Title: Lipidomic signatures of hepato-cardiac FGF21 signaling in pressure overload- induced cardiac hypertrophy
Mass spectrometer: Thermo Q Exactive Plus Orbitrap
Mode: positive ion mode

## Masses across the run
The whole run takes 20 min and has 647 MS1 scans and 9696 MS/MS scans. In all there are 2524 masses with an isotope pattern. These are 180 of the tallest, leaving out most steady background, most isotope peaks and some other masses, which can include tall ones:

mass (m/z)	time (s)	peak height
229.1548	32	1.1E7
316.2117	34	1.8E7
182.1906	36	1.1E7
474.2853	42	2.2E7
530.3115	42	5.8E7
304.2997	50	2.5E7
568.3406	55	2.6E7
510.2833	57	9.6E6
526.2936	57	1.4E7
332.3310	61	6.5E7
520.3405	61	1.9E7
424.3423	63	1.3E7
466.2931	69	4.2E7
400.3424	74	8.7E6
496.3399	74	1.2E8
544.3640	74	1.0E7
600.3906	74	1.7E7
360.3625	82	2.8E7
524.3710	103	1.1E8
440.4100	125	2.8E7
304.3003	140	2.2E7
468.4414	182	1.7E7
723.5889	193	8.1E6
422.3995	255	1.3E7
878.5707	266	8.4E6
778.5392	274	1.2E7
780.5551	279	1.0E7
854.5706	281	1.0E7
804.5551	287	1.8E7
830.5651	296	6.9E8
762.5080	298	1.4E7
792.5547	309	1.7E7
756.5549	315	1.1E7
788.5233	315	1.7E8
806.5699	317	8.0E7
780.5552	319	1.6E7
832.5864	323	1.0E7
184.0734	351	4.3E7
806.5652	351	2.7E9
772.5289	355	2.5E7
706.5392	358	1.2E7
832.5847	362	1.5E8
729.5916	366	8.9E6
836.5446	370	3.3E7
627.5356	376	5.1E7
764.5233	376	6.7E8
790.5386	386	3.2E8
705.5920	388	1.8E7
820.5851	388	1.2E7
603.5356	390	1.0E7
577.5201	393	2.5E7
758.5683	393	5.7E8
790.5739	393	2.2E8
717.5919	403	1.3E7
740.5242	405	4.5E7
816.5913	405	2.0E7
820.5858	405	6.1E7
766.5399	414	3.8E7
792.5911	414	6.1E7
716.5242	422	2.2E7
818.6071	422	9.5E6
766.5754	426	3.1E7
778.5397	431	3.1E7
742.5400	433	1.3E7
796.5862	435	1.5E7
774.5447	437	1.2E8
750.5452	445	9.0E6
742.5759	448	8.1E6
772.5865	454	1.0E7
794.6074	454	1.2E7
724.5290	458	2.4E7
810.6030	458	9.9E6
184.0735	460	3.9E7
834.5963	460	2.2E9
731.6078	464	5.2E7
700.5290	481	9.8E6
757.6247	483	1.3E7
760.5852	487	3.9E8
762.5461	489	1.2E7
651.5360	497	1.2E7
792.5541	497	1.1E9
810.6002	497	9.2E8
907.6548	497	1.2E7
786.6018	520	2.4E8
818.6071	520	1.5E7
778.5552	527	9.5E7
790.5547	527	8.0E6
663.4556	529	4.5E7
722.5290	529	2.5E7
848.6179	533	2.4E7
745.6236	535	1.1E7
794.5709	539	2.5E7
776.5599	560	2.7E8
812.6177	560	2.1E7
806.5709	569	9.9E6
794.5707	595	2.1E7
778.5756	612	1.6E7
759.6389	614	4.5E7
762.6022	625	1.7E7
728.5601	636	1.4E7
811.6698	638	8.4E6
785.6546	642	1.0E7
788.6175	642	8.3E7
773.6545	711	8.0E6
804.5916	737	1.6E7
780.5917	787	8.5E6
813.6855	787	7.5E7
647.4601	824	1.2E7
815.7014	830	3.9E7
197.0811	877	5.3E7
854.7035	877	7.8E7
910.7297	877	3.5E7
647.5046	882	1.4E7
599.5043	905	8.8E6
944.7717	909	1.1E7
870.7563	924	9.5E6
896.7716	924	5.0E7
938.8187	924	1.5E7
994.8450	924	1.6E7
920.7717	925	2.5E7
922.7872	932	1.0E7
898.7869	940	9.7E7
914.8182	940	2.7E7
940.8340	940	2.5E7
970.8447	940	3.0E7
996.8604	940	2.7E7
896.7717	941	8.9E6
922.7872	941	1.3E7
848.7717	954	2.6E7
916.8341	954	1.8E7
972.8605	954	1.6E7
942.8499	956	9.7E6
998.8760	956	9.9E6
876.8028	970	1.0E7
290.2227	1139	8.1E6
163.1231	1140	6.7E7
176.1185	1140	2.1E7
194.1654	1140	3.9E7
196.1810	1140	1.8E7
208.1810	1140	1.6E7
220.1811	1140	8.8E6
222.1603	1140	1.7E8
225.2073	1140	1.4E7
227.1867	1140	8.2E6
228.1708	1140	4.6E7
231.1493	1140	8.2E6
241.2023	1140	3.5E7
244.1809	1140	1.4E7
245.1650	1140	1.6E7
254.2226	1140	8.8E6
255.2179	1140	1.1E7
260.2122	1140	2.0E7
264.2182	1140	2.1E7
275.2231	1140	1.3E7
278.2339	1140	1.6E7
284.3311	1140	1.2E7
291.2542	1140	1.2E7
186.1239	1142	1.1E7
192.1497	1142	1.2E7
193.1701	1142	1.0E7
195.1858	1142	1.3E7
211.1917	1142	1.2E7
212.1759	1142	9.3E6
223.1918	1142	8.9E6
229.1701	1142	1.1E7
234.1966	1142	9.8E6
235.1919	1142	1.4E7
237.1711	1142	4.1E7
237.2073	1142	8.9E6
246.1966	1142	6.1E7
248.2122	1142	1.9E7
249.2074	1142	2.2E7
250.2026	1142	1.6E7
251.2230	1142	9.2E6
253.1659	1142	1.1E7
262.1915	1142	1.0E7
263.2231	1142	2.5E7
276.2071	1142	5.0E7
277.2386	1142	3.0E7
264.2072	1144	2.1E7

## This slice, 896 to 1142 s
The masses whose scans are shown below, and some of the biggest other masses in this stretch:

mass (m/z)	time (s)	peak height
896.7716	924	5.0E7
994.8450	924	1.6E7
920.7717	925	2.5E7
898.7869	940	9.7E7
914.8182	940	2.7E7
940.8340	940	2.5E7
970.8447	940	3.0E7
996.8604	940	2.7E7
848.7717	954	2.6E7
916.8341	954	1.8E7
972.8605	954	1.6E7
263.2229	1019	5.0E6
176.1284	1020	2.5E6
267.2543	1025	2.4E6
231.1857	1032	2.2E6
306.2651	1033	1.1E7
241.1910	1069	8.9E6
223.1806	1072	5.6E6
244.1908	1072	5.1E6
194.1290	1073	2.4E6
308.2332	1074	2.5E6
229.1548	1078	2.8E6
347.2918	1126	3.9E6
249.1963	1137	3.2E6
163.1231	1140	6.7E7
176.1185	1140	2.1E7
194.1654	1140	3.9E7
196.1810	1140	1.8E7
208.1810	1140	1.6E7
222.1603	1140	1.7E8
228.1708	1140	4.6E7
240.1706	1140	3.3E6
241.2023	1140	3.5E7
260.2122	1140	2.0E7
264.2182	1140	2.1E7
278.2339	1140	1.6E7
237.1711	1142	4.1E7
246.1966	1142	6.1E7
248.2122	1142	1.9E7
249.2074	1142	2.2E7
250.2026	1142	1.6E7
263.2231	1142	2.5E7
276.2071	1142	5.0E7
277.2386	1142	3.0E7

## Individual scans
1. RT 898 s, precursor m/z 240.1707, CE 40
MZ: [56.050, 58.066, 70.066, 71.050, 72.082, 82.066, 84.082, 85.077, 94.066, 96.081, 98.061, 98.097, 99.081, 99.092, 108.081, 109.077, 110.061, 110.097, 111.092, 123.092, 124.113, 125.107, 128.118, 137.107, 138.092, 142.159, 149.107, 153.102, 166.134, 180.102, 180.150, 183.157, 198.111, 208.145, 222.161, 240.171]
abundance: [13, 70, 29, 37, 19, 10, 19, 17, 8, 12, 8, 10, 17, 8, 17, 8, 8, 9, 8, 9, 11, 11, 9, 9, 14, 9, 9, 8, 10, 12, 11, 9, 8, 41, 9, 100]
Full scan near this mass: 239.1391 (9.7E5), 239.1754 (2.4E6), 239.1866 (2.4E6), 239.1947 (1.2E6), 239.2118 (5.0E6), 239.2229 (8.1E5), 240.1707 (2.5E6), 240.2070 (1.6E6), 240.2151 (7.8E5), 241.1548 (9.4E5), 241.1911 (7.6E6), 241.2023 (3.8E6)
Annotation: Best ion formula, uncertain: C12H22N3O2+. Another ion of the same compound would help confirm this. Confidence 0.76. The spectrum may be mixed.
Assigned peaks:
  240.171 C12H22N3O2+ precursor
  222.161 C12H20N3O+ loss of H2O
  180.150 C10H18N3+ loss of C2H4O2
  149.107 C9H13N2+ loss of C3H9NO2
  142.159 C9H20N+ loss of C3H2N2O2
  138.092 C8H12NO+
  137.107 C8H13N2+
  128.118 C6H14N3+
  125.107 C7H13N2+
  124.113 C8H14N+
  123.092 C7H11N2+
  111.092 C6H11N2+
  110.097 C7H12N+
  110.061 C6H8NO+
  109.077 C6H9N2+
  108.081 C7H10N+
  99.092 C5H11N2+
  99.081 C6H11O+
  98.097 C6H12N+
  98.061 C5H8NO+
  96.081 C6H10N+
  94.066 C6H8N+
  85.077 C4H9N2+
  84.082 C5H10N+
  82.066 C5H8N+
  72.082 C4H10N+
  71.050 C4H7O+
  70.066 C4H8N+
  58.066 C3H8N+
  56.050 C3H6N+

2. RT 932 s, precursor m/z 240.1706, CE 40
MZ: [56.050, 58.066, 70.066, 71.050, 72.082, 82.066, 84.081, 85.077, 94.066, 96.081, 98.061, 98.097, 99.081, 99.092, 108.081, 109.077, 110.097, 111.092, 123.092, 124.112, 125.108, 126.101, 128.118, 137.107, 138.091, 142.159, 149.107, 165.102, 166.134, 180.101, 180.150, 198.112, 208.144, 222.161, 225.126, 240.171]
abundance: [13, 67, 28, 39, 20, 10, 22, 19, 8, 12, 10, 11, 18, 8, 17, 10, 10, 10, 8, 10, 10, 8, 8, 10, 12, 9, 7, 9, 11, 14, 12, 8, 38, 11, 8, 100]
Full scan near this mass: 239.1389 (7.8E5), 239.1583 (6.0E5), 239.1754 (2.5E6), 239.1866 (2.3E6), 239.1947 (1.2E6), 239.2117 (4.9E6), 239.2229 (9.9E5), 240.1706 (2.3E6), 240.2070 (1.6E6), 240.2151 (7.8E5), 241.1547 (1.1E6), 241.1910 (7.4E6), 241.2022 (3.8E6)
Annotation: Best ion formula, uncertain: C12H22N3O2+. Another ion of the same compound would help confirm this. Confidence 0.83. The spectrum may be mixed.
Assigned peaks:
  240.171 C12H22N3O2+ precursor
  222.161 C12H20N3O+ loss of H2O
  180.150 C10H18N3+ loss of C2H4O2
  166.134 C9H16N3+ loss of C3H6O2
  165.102 C9H13N2O+ loss of C3H9NO
  149.107 C9H13N2+ loss of C3H9NO2
  142.159 C9H20N+ loss of C3H2N2O2
  138.091 C8H12NO+
  137.107 C8H13N2+
  128.118 C6H14N3+
  125.108 C7H13N2+
  124.112 C8H14N+
  123.092 C7H11N2+
  111.092 C6H11N2+
  110.097 C7H12N+
  109.077 C6H9N2+
  108.081 C7H10N+
  99.092 C5H11N2+
  99.081 C6H11O+
  98.097 C6H12N+
  98.061 C5H8NO+
  96.081 C6H10N+
  94.066 C6H8N+
  85.077 C4H9N2+
  84.081 C5H10N+
  82.066 C5H8N+
  72.082 C4H10N+
  71.050 C4H7O+
  70.066 C4H8N+
  58.066 C3H8N+
  56.050 C3H6N+

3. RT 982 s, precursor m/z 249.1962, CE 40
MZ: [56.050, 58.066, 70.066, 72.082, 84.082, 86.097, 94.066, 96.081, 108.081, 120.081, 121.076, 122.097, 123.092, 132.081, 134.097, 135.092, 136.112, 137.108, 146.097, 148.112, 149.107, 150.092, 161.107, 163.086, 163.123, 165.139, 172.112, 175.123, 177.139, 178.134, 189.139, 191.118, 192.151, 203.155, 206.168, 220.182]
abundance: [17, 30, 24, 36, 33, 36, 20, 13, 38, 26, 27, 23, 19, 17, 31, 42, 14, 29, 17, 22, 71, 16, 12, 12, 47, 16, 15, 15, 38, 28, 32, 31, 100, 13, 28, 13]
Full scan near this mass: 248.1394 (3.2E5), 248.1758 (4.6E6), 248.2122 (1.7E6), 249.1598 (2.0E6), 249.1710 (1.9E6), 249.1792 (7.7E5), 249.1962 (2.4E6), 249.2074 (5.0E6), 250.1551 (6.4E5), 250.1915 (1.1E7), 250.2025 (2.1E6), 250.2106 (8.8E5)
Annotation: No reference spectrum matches. No formula scored well. Small ions: 165.139 C10H17N2+, 161.107 C10H13N2+, 149.107 C9H13N2+, 146.097 C10H12N+, 137.108 C8H13N2+, 136.112 C9H14N+, 132.081 C9H10N+, 123.092 C7H11N2+, 121.076 C7H9N2+, 108.081 C7H10N+, 96.081 C6H10N+, 94.066 C6H8N+, 86.097 C5H12N+, 84.082 C5H10N+, 72.082 C4H10N+, 70.066 C4H8N+, 58.066 C3H8N+, 56.050 C3H6N+. The spectrum may be mixed.

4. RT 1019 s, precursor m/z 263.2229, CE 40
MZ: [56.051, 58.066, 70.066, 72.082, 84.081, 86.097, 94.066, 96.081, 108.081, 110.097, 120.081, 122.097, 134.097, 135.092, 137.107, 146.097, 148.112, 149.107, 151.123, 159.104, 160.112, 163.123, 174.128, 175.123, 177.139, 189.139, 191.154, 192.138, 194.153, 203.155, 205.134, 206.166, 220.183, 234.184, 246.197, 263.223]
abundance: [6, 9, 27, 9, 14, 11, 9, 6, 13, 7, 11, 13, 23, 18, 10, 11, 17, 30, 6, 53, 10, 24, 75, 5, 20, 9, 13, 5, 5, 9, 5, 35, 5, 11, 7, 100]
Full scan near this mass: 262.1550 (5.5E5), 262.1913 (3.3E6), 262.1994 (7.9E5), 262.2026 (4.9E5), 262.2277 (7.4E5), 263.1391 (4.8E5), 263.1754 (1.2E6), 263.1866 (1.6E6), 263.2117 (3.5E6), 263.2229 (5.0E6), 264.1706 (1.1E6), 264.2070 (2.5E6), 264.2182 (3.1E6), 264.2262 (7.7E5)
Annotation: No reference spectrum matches. No formula scored well. Small ions: 174.128 C12H16N+, 149.107 C9H13N2+, 146.097 C10H12N+, 137.107 C8H13N2+, 110.097 C7H12N+, 108.081 C7H10N+, 96.081 C6H10N+, 94.066 C6H8N+, 86.097 C5H12N+, 84.081 C5H10N+, 72.082 C4H10N+, 70.066 C4H8N+, 58.066 C3H8N+. The spectrum may be mixed.

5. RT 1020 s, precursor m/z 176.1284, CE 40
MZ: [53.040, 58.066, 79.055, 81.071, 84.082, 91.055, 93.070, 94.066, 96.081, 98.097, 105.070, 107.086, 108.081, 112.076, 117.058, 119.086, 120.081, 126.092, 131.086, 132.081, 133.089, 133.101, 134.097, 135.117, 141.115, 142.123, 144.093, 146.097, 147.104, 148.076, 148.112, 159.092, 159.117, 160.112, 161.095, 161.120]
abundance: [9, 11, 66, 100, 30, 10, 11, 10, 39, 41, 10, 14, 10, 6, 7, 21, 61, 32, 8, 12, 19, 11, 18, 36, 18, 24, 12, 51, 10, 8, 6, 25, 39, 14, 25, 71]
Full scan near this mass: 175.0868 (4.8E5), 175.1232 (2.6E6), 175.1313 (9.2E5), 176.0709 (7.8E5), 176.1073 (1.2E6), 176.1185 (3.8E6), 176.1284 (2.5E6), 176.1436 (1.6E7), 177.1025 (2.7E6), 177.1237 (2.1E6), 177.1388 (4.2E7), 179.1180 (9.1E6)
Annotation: Best ion formula, uncertain: C8H18NO3+. The spectrum may be mixed.

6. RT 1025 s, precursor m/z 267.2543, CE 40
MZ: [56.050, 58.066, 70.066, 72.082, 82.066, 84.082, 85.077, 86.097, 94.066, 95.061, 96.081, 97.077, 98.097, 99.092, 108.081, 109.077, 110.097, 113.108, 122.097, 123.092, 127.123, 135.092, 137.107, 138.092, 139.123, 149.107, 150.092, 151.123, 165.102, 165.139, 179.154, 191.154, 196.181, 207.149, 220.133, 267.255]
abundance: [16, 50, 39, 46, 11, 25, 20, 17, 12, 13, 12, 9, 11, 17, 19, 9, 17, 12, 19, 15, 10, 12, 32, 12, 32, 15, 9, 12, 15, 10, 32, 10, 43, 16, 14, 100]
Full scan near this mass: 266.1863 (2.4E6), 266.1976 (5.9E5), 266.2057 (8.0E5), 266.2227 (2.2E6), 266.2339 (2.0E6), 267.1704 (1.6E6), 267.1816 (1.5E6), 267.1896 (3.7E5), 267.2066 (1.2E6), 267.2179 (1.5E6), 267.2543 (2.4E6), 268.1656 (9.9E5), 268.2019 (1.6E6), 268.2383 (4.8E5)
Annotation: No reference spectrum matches. No formula scored well. Small ions: 139.123 C8H15N2+, 137.107 C8H13N2+, 127.123 C7H15N2+, 123.092 C7H11N2+, 113.108 C6H13N2+, 110.097 C7H12N+, 109.077 C6H9N2+, 108.081 C7H10N+, 99.092 C5H11N2+, 98.097 C6H12N+, 97.077 C5H9N2+, 96.081 C6H10N+, 95.061 C5H7N2+, 94.066 C6H8N+, 86.097 C5H12N+, 85.077 C4H9N2+, 84.082 C5H10N+, 82.066 C5H8N+, 72.082 C4H10N+, 70.066 C4H8N+, 58.066 C3H8N+, 56.050 C3H6N+. The spectrum may be mixed.

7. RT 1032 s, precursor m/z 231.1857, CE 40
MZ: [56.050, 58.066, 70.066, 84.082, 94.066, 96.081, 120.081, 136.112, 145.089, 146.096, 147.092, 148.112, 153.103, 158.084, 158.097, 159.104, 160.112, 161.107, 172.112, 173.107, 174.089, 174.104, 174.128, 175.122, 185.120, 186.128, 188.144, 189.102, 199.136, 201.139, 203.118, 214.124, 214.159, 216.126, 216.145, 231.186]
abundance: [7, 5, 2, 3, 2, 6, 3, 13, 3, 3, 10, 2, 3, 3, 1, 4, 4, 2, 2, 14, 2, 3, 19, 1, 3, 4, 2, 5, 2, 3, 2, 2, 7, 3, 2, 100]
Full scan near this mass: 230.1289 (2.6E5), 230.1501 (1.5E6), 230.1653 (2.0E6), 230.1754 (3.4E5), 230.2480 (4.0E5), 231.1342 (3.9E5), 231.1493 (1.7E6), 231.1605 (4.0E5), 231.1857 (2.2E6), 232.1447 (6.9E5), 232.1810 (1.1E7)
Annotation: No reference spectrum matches. No formula scored well. Precursor loses NH3 to 214.159. Small ions: 158.097 C11H12N+, 148.112 C10H14N+, 136.112 C9H14N+, 96.081 C6H10N+, 94.066 C6H8N+, 84.082 C5H10N+, 70.066 C4H8N+, 58.066 C3H8N+, 56.050 C3H6N+. The spectrum may be mixed.

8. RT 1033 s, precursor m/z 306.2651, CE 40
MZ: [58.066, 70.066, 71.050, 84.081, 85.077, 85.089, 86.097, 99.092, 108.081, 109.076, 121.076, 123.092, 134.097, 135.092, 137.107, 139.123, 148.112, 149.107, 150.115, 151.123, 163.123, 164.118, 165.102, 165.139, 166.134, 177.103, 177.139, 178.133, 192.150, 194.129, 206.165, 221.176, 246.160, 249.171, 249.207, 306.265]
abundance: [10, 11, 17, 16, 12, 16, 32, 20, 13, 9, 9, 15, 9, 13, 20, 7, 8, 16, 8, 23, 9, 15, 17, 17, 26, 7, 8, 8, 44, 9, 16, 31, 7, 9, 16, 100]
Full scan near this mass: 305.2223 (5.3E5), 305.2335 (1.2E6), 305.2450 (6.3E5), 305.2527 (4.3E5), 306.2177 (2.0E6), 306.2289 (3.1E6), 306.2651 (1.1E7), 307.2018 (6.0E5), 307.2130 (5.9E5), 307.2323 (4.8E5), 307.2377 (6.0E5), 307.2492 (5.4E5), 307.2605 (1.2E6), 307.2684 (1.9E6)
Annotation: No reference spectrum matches. No formula scored well. Small ions: 166.134 C9H16N3+, 165.139 C10H17N2+, 151.123 C9H15N2+, 139.123 C8H15N2+, 137.107 C8H13N2+, 123.092 C7H11N2+, 121.076 C7H9N2+, 109.076 C6H9N2+, 99.092 C5H11N2+, 86.097 C5H12N+, 85.077 C4H9N2+, 84.081 C5H10N+, 71.050 C4H7O+, 70.066 C4H8N+, 58.066 C3H8N+.

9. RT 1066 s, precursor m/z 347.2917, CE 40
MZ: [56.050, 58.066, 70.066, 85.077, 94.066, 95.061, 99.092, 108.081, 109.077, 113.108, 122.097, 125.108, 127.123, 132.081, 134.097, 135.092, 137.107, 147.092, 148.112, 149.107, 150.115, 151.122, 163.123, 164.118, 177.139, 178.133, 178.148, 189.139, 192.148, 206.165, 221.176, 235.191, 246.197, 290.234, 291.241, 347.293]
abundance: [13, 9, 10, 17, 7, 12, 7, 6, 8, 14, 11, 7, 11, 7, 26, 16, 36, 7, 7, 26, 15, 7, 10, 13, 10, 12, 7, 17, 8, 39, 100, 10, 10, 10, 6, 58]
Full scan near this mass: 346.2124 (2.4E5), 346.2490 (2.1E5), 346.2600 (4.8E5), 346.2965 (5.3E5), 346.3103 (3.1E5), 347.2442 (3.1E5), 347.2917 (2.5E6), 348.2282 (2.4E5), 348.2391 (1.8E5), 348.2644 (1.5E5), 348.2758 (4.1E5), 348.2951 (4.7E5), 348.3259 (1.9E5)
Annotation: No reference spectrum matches. No formula scored well. Small ions: 147.092 C9H11N2+, 137.107 C8H13N2+, 132.081 C9H10N+, 127.123 C7H15N2+, 125.108 C7H13N2+, 113.108 C6H13N2+, 109.077 C6H9N2+, 108.081 C7H10N+, 99.092 C5H11N2+, 95.061 C5H7N2+, 94.066 C6H8N+, 85.077 C4H9N2+, 70.066 C4H8N+, 58.066 C3H8N+, 56.050 C3H6N+.

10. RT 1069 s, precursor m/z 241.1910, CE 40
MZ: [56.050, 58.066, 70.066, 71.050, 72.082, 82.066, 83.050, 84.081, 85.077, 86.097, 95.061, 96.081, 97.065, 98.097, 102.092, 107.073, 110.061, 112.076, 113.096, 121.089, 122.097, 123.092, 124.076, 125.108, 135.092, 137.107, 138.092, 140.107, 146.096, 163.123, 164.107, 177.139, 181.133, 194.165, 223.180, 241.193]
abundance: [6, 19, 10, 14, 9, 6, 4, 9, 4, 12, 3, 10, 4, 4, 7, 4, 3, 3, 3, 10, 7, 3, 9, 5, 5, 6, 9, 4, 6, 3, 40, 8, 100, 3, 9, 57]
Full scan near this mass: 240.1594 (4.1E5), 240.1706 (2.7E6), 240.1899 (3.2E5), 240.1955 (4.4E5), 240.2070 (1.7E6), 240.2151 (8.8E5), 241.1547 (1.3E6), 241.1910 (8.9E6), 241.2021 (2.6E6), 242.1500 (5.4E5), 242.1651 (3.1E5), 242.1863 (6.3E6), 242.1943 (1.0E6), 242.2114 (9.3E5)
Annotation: Ion formula C13H25N2O2+; adduct and structure open. Another ion of the same compound would help confirm this. Confidence 0.91.
Assigned peaks:
  241.193 C13H25N2O2+ precursor
  164.107 C10H14NO+
  146.096 C10H12N+
  138.092 C8H12NO+
  137.107 C8H13N2+
  125.108 C7H13N2+
  124.076 C7H10NO+
  121.089 C8H11N+•
  102.092 C5H12NO+
  96.081 C6H10N+
  86.097 C5H12N+
  85.077 C4H9N2+
  84.081 C5H10N+
  83.050 C5H7O+
  82.066 C5H8N+
  72.082 C4H10N+
  71.050 C4H7O+
  70.066 C4H8N+
  58.066 C3H8N+
  56.050 C3H6N+

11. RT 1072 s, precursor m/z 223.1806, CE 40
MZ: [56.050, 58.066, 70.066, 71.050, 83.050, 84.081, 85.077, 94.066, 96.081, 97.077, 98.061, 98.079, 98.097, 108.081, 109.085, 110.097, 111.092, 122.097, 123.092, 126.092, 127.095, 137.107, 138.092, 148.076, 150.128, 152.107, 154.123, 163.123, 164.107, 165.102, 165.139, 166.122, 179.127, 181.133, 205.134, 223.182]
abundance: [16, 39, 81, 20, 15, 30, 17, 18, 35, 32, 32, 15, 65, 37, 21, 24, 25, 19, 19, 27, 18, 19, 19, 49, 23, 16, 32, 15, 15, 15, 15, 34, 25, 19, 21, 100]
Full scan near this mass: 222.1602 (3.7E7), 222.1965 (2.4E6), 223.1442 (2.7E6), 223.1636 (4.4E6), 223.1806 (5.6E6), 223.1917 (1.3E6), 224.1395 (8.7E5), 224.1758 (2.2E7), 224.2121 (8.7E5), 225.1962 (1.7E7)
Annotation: Best ion formula, uncertain: C13H23N2O+. Another ion of the same compound would help confirm this. Confidence 0.89. The spectrum may be mixed.
Assigned peaks:
  223.182 C13H23N2O+ precursor
  165.139 C10H17N2+ loss of C3H6O
  164.107 C10H14NO+ loss of C3H9N
  163.123 C10H15N2+ loss of C3H8O
  154.123 C9H16NO+ loss of C4H7N
  152.107 C9H14NO+ loss of C4H9N
  150.128 C10H16N+ loss of C3H7NO
  138.092 C8H12NO+ loss of C5H11N
  126.092 C7H12NO+ loss of C6H11N
  123.092 C7H11N2+
  111.092 C6H11N2+
  110.097 C7H12N+
  108.081 C7H10N+
  98.097 C6H12N+
  98.061 C5H8NO+
  97.077 C5H9N2+
  96.081 C6H10N+
  94.066 C6H8N+
  85.077 C4H9N2+
  84.081 C5H10N+
  83.050 C5H7O+
  71.050 C4H7O+
  70.066 C4H8N+
  58.066 C3H8N+
  56.050 C3H6N+

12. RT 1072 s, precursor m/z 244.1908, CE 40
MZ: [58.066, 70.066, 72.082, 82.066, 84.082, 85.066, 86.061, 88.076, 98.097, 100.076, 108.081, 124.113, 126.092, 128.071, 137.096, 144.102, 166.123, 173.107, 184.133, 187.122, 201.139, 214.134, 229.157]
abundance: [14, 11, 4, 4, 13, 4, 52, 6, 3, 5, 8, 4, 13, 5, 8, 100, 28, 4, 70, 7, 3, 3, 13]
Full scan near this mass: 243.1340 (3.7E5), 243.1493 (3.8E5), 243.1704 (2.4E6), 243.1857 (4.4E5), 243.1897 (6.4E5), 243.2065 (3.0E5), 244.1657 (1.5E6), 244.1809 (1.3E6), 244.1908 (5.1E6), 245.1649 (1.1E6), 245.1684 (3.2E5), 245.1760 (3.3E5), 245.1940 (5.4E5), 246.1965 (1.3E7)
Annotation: Best ion formula, uncertain: C13H26NO3+. Confidence 0.76.
Assigned peaks:
  184.133 C10H18NO2+ loss of C3H8O
  166.123 C10H16NO+
  144.102 C7H14NO2+
  128.071 C6H10NO2+
  126.092 C7H12NO+
  108.081 C7H10N+
  100.076 C5H10NO+
  88.076 C4H10NO+
  86.061 C4H8NO+
  85.066 C5H9O+
  84.082 C5H10N+
  72.082 C4H10N+
  70.066 C4H8N+
  58.066 C3H8N+

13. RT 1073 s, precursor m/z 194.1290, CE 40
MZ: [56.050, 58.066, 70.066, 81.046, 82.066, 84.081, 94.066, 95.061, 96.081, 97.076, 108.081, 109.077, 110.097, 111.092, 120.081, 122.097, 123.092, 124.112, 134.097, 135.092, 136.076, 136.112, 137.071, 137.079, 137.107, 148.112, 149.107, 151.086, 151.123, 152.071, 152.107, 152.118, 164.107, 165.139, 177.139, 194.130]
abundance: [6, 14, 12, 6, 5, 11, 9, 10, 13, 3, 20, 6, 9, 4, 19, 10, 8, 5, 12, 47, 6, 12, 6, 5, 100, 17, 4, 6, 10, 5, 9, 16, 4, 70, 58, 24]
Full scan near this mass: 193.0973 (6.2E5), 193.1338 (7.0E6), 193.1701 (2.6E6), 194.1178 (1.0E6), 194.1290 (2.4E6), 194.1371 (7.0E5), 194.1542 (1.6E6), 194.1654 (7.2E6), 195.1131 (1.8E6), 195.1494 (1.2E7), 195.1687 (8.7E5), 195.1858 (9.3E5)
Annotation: Best ion formula, uncertain: C10H16N3O+. Confidence 0.90. The spectrum may be mixed.
Candidates for C10H15N3O [M+H]+, with the chance of each:
  Sabcomeline, CON=C(C#N)C1CN2CCC1CC2 (0.26)
  something else (0.74)
Assigned peaks:
  194.130 C10H16N3O+ precursor
  152.118 C8H14N3+ loss of C2H2O
  152.107 C9H14NO+ loss of CH2N2
  151.123 C9H15N2+ loss of HNCO
  137.107 C8H13N2+ loss of C2H3NO
  137.071 C7H9N2O+ loss of C3H7N
  136.112 C9H14N+ loss of CH2N2O
  136.076 C8H10NO+ loss of C2H6N2
  124.112 C8H14N+ loss of C2H2N2O
  123.092 C7H11N2+ loss of C3H5NO
  111.092 C6H11N2+ loss of C4H5NO
  110.097 C7H12N+ loss of C3H4N2O
  109.077 C6H9N2+ loss of C4H7NO
  108.081 C7H10N+ loss of C3H6N2O
  96.081 C6H10N+ loss of C4H6N2O
  95.061 C5H7N2+ loss of C5H9NO
  94.066 C6H8N+
  84.081 C5H10N+
  82.066 C5H8N+
  81.046 C4H5N2+
  70.066 C4H8N+
  58.066 C3H8N+
  56.050 C3H6N+

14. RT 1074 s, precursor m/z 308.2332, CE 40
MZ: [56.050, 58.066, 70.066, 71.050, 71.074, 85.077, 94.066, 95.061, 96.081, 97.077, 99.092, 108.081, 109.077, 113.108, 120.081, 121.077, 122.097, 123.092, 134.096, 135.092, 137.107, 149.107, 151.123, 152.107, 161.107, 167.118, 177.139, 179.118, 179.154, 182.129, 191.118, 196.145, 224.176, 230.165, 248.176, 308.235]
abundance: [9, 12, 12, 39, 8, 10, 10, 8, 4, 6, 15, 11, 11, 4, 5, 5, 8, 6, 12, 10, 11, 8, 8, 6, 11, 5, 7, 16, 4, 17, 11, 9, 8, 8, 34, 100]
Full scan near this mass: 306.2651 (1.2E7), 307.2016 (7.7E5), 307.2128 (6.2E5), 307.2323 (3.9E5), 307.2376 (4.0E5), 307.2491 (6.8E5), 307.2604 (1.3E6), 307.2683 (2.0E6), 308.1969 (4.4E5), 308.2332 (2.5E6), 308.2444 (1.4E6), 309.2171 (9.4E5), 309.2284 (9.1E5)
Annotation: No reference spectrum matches. No formula scored well. Small ions: 137.107 C8H13N2+, 123.092 C7H11N2+, 121.077 C7H9N2+, 113.108 C6H13N2+, 109.077 C6H9N2+, 108.081 C7H10N+, 99.092 C5H11N2+, 97.077 C5H9N2+, 96.081 C6H10N+, 95.061 C5H7N2+, 94.066 C6H8N+, 85.077 C4H9N2+, 71.050 C4H7O+, 70.066 C4H8N+, 58.066 C3H8N+, 56.050 C3H6N+. The spectrum may be mixed.

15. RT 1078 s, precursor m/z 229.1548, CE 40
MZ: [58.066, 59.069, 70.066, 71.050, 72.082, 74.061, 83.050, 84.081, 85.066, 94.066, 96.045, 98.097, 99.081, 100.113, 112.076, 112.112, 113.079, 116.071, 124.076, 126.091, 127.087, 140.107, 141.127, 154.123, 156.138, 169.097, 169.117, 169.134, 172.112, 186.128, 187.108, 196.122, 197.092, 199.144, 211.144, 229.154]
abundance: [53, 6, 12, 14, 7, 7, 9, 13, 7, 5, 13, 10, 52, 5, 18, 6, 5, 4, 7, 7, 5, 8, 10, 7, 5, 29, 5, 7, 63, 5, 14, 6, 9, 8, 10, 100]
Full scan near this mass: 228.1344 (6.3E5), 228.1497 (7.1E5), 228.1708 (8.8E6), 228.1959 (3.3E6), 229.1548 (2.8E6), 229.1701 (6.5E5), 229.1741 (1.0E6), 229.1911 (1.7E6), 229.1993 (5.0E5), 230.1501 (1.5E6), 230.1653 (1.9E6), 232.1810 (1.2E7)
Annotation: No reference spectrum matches. No formula scored well. Small ions: 124.076 C7H10NO+, 116.071 C5H10NO2+, 112.112 C7H14N+, 112.076 C6H10NO+, 100.113 C6H14N+, 99.081 C6H11O+, 98.097 C6H12N+, 96.045 C5H6NO+, 94.066 C6H8N+, 85.066 C5H9O+, 84.081 C5H10N+, 83.050 C5H7O+, 74.061 C3H8NO+, 72.082 C4H10N+, 71.050 C4H7O+, 70.066 C4H8N+, 58.066 C3H8N+. The spectrum may be mixed.

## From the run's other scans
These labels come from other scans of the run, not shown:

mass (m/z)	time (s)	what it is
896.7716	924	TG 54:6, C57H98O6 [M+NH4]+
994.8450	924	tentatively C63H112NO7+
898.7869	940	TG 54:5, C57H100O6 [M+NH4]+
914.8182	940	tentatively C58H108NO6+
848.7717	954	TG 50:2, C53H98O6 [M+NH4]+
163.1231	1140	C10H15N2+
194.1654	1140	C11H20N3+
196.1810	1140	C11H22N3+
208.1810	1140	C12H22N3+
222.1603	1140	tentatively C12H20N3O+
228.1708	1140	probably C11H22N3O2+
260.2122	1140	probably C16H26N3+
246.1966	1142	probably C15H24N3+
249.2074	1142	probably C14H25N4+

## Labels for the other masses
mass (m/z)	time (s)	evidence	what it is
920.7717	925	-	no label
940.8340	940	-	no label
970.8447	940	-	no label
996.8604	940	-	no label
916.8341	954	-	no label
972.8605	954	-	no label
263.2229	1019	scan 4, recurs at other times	no label (perhaps background, or a peak's tail)
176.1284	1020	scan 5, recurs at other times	tentatively C8H18NO3+ (the spectrum may be mixed) (perhaps background, or a peak's tail)
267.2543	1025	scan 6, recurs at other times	no label (perhaps background, or a peak's tail)
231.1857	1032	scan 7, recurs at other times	no label (perhaps background, or a peak's tail)
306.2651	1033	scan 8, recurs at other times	no label (perhaps background, or a peak's tail)
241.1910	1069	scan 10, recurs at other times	probably C13H25N2O2+ (perhaps background, or a peak's tail)
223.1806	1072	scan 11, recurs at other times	tentatively C13H23N2O+ (the spectrum may be mixed) (perhaps background, or a peak's tail)
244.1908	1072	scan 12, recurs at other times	tentatively C13H26NO3+ (perhaps background, or a peak's tail)
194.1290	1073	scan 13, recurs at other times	tentatively C10H16N3O+ (the spectrum may be mixed) (perhaps background, or a peak's tail)
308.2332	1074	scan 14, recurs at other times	no label (perhaps background, or a peak's tail)
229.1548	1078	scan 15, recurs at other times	no label (perhaps background, or a peak's tail)
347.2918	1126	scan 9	no label
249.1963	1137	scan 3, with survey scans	probably an isotope peak of 246.1966
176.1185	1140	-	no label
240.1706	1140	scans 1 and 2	tentatively C12H22N3O2+ (the spectrum may be mixed)
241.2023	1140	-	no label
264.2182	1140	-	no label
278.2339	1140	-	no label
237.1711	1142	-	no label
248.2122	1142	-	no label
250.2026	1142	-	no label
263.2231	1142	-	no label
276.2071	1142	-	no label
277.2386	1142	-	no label